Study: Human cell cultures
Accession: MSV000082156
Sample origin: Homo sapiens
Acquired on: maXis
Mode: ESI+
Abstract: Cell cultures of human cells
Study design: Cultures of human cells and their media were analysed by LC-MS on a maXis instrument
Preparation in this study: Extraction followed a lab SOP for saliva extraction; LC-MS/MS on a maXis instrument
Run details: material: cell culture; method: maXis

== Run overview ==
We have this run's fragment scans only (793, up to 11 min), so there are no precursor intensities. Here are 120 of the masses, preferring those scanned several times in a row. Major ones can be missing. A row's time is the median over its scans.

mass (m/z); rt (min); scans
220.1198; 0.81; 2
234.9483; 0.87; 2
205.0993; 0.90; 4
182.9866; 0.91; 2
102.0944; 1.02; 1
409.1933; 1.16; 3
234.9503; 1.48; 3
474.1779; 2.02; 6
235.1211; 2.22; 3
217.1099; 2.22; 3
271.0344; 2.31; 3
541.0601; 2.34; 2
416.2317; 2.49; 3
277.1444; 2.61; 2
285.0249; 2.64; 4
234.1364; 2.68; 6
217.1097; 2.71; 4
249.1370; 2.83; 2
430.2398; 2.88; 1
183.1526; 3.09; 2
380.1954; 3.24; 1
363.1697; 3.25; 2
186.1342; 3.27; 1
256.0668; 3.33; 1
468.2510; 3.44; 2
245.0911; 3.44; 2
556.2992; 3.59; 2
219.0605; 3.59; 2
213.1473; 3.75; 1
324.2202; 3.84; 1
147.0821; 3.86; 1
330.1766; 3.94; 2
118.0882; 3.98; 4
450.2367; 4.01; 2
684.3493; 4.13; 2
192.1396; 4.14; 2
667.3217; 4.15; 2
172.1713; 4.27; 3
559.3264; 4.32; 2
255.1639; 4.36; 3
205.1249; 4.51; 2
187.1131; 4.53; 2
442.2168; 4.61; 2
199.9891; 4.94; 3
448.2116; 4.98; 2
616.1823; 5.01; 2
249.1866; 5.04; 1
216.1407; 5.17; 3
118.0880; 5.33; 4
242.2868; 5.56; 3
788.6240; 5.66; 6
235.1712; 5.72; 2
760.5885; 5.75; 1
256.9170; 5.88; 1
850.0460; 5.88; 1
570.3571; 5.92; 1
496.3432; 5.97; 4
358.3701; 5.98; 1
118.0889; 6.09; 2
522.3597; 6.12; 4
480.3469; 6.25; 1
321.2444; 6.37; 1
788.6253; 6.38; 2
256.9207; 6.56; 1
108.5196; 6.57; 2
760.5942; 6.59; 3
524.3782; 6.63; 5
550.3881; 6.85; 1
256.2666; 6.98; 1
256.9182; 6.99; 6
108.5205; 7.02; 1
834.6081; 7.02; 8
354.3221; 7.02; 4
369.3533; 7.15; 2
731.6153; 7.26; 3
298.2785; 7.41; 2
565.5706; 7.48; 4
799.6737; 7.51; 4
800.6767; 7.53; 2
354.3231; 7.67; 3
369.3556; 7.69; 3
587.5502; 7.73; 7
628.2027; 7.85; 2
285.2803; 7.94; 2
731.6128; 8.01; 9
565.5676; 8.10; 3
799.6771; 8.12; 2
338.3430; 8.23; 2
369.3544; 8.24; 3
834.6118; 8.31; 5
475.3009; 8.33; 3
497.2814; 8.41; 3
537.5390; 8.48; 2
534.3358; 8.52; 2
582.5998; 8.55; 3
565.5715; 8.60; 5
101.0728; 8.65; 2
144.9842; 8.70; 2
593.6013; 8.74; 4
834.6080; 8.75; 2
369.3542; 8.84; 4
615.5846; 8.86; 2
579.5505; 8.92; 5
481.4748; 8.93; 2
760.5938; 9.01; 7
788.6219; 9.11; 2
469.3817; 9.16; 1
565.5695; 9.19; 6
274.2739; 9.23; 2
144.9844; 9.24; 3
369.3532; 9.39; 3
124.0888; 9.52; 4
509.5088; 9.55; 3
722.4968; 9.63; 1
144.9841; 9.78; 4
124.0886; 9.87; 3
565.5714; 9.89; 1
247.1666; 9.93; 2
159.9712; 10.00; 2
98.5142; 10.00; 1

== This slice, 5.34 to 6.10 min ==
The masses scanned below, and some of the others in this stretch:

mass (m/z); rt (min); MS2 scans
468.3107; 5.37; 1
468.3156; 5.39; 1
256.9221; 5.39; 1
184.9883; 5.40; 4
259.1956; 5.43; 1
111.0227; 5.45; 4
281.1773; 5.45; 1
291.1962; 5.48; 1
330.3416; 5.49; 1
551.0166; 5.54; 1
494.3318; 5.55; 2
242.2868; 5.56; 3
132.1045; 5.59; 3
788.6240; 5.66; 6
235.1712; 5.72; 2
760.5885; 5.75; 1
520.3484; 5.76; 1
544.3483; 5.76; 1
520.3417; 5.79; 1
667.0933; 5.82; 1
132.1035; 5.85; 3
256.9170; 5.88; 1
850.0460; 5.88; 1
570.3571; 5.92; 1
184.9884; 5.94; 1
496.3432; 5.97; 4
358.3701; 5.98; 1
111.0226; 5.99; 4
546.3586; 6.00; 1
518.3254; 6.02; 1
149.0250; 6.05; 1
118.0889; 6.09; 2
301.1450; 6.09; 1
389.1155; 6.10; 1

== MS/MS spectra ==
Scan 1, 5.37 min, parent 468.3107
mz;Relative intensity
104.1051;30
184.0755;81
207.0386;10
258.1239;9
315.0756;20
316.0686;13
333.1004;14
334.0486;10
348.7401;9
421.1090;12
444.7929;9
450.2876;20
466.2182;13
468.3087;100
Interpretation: Best ion formula, uncertain: C22H47NO7P+.

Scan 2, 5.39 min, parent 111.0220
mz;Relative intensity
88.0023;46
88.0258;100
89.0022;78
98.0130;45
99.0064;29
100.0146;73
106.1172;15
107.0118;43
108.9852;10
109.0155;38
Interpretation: Best ion formula, uncertain: C2H8O3P+. This scan alone may not settle the call. Much of the strong signal is not assigned to this ion.

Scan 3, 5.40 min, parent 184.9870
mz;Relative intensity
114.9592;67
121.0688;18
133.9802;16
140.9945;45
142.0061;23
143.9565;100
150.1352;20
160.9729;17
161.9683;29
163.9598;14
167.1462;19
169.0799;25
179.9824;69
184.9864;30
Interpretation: Reads as inorganic or metal-containing ion. This scan alone may not settle the call.

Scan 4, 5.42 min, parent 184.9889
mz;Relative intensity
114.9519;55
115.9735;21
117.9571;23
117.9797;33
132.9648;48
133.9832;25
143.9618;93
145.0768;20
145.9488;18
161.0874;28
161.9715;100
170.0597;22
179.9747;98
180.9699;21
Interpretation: Reads as inorganic or metal-containing ion. This scan alone may not settle the call.

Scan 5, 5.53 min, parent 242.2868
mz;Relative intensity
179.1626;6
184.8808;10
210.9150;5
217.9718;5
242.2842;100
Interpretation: Best ion formula, uncertain: C16H36N+.

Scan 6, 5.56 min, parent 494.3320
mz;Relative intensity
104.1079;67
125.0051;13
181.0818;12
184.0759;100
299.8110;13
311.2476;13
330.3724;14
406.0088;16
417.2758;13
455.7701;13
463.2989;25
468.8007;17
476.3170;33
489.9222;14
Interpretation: Likely the lipid LPC 16:1 (C24H48NO7P, [M+H]+).
Fragment ions: 476.3170 C24H47NO6P+ | 417.2758 C22H42O5P+ | 104.1079 C5H14NO+

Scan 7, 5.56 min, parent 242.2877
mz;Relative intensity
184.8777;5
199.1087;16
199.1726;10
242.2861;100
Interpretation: Best ion formula, uncertain: C16H36N+.

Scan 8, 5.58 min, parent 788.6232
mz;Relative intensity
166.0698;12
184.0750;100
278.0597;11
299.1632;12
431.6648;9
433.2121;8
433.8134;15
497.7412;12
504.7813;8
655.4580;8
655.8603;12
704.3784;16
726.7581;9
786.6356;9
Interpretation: phosphatidylcholine; PC 36:1; C44H86NO8P; [M+H]+.

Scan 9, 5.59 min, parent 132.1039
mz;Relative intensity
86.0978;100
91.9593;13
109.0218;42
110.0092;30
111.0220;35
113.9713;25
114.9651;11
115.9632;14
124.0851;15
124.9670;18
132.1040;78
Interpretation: C6H14NO2+; most likely C6H13NO2 as [M+H]+. No structure assigned. Much of the strong signal is not assigned to this ion.

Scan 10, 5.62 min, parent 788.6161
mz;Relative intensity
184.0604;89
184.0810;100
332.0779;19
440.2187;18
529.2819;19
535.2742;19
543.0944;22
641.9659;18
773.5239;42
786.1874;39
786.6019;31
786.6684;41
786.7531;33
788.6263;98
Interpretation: Best ion formula, uncertain: C44H87NO8P+. This scan alone may not settle the call.

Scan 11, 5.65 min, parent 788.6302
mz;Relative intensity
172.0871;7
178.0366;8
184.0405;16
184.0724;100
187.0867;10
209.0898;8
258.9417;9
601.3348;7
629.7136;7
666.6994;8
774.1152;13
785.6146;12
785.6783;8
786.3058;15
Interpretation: A weak lead: PC 36:1, C44H86NO8P, [M+H]+. This scan alone may not settle the call.
Fragment ions: 184.0724 C5H15NO4P+ | 184.0405 C11H6NO2+

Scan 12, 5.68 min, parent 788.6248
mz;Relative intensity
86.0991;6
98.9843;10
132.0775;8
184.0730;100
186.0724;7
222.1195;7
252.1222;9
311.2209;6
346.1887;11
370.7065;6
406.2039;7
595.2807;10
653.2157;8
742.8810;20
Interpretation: Level 3: PC 36:1 | C44H86NO8P | [M+H]+.
Fragment ions: 311.2209 C18H31O4+ | 252.1222 C13H18NO4+ | 184.0730 C5H15NO4P+ | 98.9843 H4O4P+

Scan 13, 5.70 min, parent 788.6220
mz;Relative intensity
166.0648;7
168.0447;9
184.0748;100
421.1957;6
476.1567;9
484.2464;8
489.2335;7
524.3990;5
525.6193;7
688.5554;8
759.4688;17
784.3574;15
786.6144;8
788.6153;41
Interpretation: PC 36:1, C44H86NO8P, [M+H]+; phosphatidylcholine by its class-specific fragments. Sum composition; the individual chains are not resolved.

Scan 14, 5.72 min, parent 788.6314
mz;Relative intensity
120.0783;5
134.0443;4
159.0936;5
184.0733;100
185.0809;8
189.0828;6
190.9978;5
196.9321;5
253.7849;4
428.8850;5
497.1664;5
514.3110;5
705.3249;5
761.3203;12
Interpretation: A weak lead: PC 36:1, C44H86NO8P, [M+H]+. This scan alone may not settle the call.
Fragment ions: 185.0809 C9H13O4+ | 184.0733 C5H15NO4P+ | 134.0443 C4H8NO4+

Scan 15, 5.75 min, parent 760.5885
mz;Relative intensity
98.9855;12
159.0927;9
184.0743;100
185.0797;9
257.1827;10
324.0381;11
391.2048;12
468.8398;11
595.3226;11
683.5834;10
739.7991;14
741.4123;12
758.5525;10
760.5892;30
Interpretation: Level 3: PC 34:1 | C42H82NO8P | [M+H]+. Only the total of carbons and double bonds is known.
Fragment ions: 184.0743 C5H15NO4P+ | 98.9855 H4O4P+

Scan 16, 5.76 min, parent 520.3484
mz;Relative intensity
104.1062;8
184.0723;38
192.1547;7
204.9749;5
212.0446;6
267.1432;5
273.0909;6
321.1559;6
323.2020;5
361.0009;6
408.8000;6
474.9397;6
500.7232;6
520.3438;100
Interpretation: Composition C26H51NO7P+; not identified further. This scan alone may not settle the call.

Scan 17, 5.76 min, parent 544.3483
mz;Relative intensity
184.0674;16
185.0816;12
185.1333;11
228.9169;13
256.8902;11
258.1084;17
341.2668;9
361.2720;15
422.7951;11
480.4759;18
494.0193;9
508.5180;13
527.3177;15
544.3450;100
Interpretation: Best ion formula, uncertain: C28H51NO7P+. This scan alone may not settle the call.

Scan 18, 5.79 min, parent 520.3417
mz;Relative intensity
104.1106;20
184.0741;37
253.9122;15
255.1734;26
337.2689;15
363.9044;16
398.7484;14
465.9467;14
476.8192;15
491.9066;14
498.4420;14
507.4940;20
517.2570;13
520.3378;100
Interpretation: A weak lead: LPC 18:2, C26H50NO7P, [M+H]+. Much of the strong signal is not assigned to this ion.

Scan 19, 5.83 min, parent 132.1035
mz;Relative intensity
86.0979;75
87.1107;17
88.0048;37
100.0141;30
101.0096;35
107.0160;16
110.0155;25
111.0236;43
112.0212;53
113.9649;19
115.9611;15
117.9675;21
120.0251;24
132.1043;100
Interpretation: Precursor loses CH2O2 to 86.0979. Fragments with one fitting formula: 86.0979 C5H12N+. Formula: undetermined. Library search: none.

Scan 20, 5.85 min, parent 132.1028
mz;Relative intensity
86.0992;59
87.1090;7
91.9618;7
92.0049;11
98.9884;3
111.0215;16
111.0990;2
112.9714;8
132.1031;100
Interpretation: Composition C6H14NO2+; not identified further.

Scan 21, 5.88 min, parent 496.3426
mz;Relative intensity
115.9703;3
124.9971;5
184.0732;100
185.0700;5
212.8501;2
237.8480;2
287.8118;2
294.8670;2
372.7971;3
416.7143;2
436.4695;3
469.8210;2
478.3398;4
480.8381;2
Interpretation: Composition C24H51NO7P+; not identified further. Class: Glycerophospholipids. This scan alone may not settle the call.
Fragment ions: 184.0732 C5H15NO4P+

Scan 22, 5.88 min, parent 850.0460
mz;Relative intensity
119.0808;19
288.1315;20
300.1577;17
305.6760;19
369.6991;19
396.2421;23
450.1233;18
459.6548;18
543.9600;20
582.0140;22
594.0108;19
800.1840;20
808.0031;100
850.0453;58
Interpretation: Precursor loses C3H6 to 808.0031. Fragments with one fitting formula: 119.0808 C4H11N2O2+. Formula: undetermined. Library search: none.

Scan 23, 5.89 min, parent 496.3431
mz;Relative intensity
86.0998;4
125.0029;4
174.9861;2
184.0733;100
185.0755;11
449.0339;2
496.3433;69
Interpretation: Composition C24H51NO7P+; not identified further. Class: Glycerophospholipids.
Fragment ions: 496.3433 C24H51NO7P+ (precursor) | 184.0733 C5H15NO4P+

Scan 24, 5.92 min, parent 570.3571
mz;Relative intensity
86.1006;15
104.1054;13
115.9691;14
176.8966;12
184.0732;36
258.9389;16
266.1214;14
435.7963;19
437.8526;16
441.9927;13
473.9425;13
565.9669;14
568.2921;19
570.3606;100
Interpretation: Best ion formula, uncertain: C30H53NO7P+. Much of the strong signal is not assigned to this ion.

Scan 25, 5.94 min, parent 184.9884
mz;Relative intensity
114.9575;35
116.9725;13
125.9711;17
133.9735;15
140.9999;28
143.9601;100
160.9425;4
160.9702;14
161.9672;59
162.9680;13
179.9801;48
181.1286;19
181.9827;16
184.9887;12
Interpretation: Reads as inorganic or metal-containing ion. This scan alone may not settle the call.

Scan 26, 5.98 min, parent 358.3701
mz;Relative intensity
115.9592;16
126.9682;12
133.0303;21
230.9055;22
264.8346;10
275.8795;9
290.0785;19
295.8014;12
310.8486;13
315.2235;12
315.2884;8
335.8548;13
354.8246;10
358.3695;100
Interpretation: Best ion formula, uncertain: C22H48NO2+. This scan alone may not settle the call. Much of the strong signal is not assigned to this ion.

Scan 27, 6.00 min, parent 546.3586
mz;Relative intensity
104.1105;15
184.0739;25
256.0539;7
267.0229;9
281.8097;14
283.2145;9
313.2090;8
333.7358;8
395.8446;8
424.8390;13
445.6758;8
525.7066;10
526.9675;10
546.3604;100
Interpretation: Composition C28H53NO7P+; not identified further. This scan alone may not settle the call.

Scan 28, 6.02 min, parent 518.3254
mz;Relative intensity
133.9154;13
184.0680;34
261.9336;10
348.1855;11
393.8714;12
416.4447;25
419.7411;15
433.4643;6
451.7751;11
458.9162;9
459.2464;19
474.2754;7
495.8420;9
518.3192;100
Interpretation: Best ion formula, uncertain: C24H50NNaO7P+. This scan alone may not settle the call. Much of the strong signal is not assigned to this ion.

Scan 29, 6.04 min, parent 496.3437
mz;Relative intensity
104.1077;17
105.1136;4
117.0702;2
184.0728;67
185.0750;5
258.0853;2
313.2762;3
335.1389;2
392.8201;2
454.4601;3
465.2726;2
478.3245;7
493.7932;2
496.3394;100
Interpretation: [M+H]+ of LPC 16:0, C24H50NO7P (rule-based lipid annotation).
Fragment ions: 496.3394 C24H51NO7P+ (precursor) | 313.2762 C19H37O3+ | 184.0728 C5H15NO4P+ | 104.1077 C5H14NO+

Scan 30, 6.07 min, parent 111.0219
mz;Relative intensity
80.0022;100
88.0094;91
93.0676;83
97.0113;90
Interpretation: Best ion formula, uncertain: C2H8O3P+. Much of the strong signal is not assigned to this ion.

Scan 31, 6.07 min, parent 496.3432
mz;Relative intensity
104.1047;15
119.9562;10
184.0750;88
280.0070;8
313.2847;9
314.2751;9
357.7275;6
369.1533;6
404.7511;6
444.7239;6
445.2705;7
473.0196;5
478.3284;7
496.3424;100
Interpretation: Composition C24H51NO7P+; not identified further. Class: Glycerophospholipids.
Fragment ions: 496.3424 C24H51NO7P+ (precursor) | 478.3284 C24H49NO6P+

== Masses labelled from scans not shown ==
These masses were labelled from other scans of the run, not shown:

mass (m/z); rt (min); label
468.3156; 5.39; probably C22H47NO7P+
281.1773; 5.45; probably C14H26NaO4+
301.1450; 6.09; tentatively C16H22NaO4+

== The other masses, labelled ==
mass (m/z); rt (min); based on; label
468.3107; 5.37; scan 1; tentatively C22H47NO7P+
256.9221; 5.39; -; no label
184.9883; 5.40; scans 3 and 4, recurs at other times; probably an inorganic or metal-containing ion (perhaps background, or a peak's tail)
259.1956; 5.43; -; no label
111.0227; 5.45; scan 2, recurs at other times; tentatively C2H8O3P+ (the spectrum may be mixed) (perhaps background, or a peak's tail)
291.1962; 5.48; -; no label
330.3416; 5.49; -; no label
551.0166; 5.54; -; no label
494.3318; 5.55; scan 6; likely LPC 16:1, C24H48NO7P [M+H]+
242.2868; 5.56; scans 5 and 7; tentatively C16H36N+
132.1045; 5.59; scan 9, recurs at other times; probably C6H13NO2 [M+H]+ (the spectrum may be mixed) (perhaps background, or a peak's tail)
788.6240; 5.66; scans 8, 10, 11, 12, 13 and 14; PC 36:1, C44H86NO8P [M+H]+
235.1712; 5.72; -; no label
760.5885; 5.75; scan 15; PC 34:1, C42H82NO8P [M+H]+
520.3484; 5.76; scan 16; probably C26H51NO7P+
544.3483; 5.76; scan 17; tentatively C28H51NO7P+
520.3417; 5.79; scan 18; tentatively LPC 18:2, C26H50NO7P [M+H]+ (the spectrum may be mixed)
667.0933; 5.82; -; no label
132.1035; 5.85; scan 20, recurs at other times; probably C6H14NO2+ (perhaps background, or a peak's tail)
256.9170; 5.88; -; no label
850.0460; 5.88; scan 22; no label
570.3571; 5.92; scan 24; tentatively C30H53NO7P+ (the spectrum may be mixed)
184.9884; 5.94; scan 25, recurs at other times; probably an inorganic or metal-containing ion (perhaps background, or a peak's tail)
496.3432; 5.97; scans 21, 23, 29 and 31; LPC 16:0, C24H50NO7P [M+H]+
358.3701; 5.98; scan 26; tentatively C22H48NO2+ (the spectrum may be mixed)
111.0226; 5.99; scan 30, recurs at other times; tentatively C2H8O3P+ (the spectrum may be mixed) (perhaps background, or a peak's tail)
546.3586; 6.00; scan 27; probably C28H53NO7P+
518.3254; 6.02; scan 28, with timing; probably [M+Na]+ of the molecule that gives 496.3432 (LPC 16:0)
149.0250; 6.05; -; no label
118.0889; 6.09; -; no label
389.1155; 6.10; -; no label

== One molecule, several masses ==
- At 5.97 min, 2 masses probably come from one molecule, LPC 16:0 (C24H50NO7P): 496.3432 [M+H]+ and 518.3254 [M+Na]+.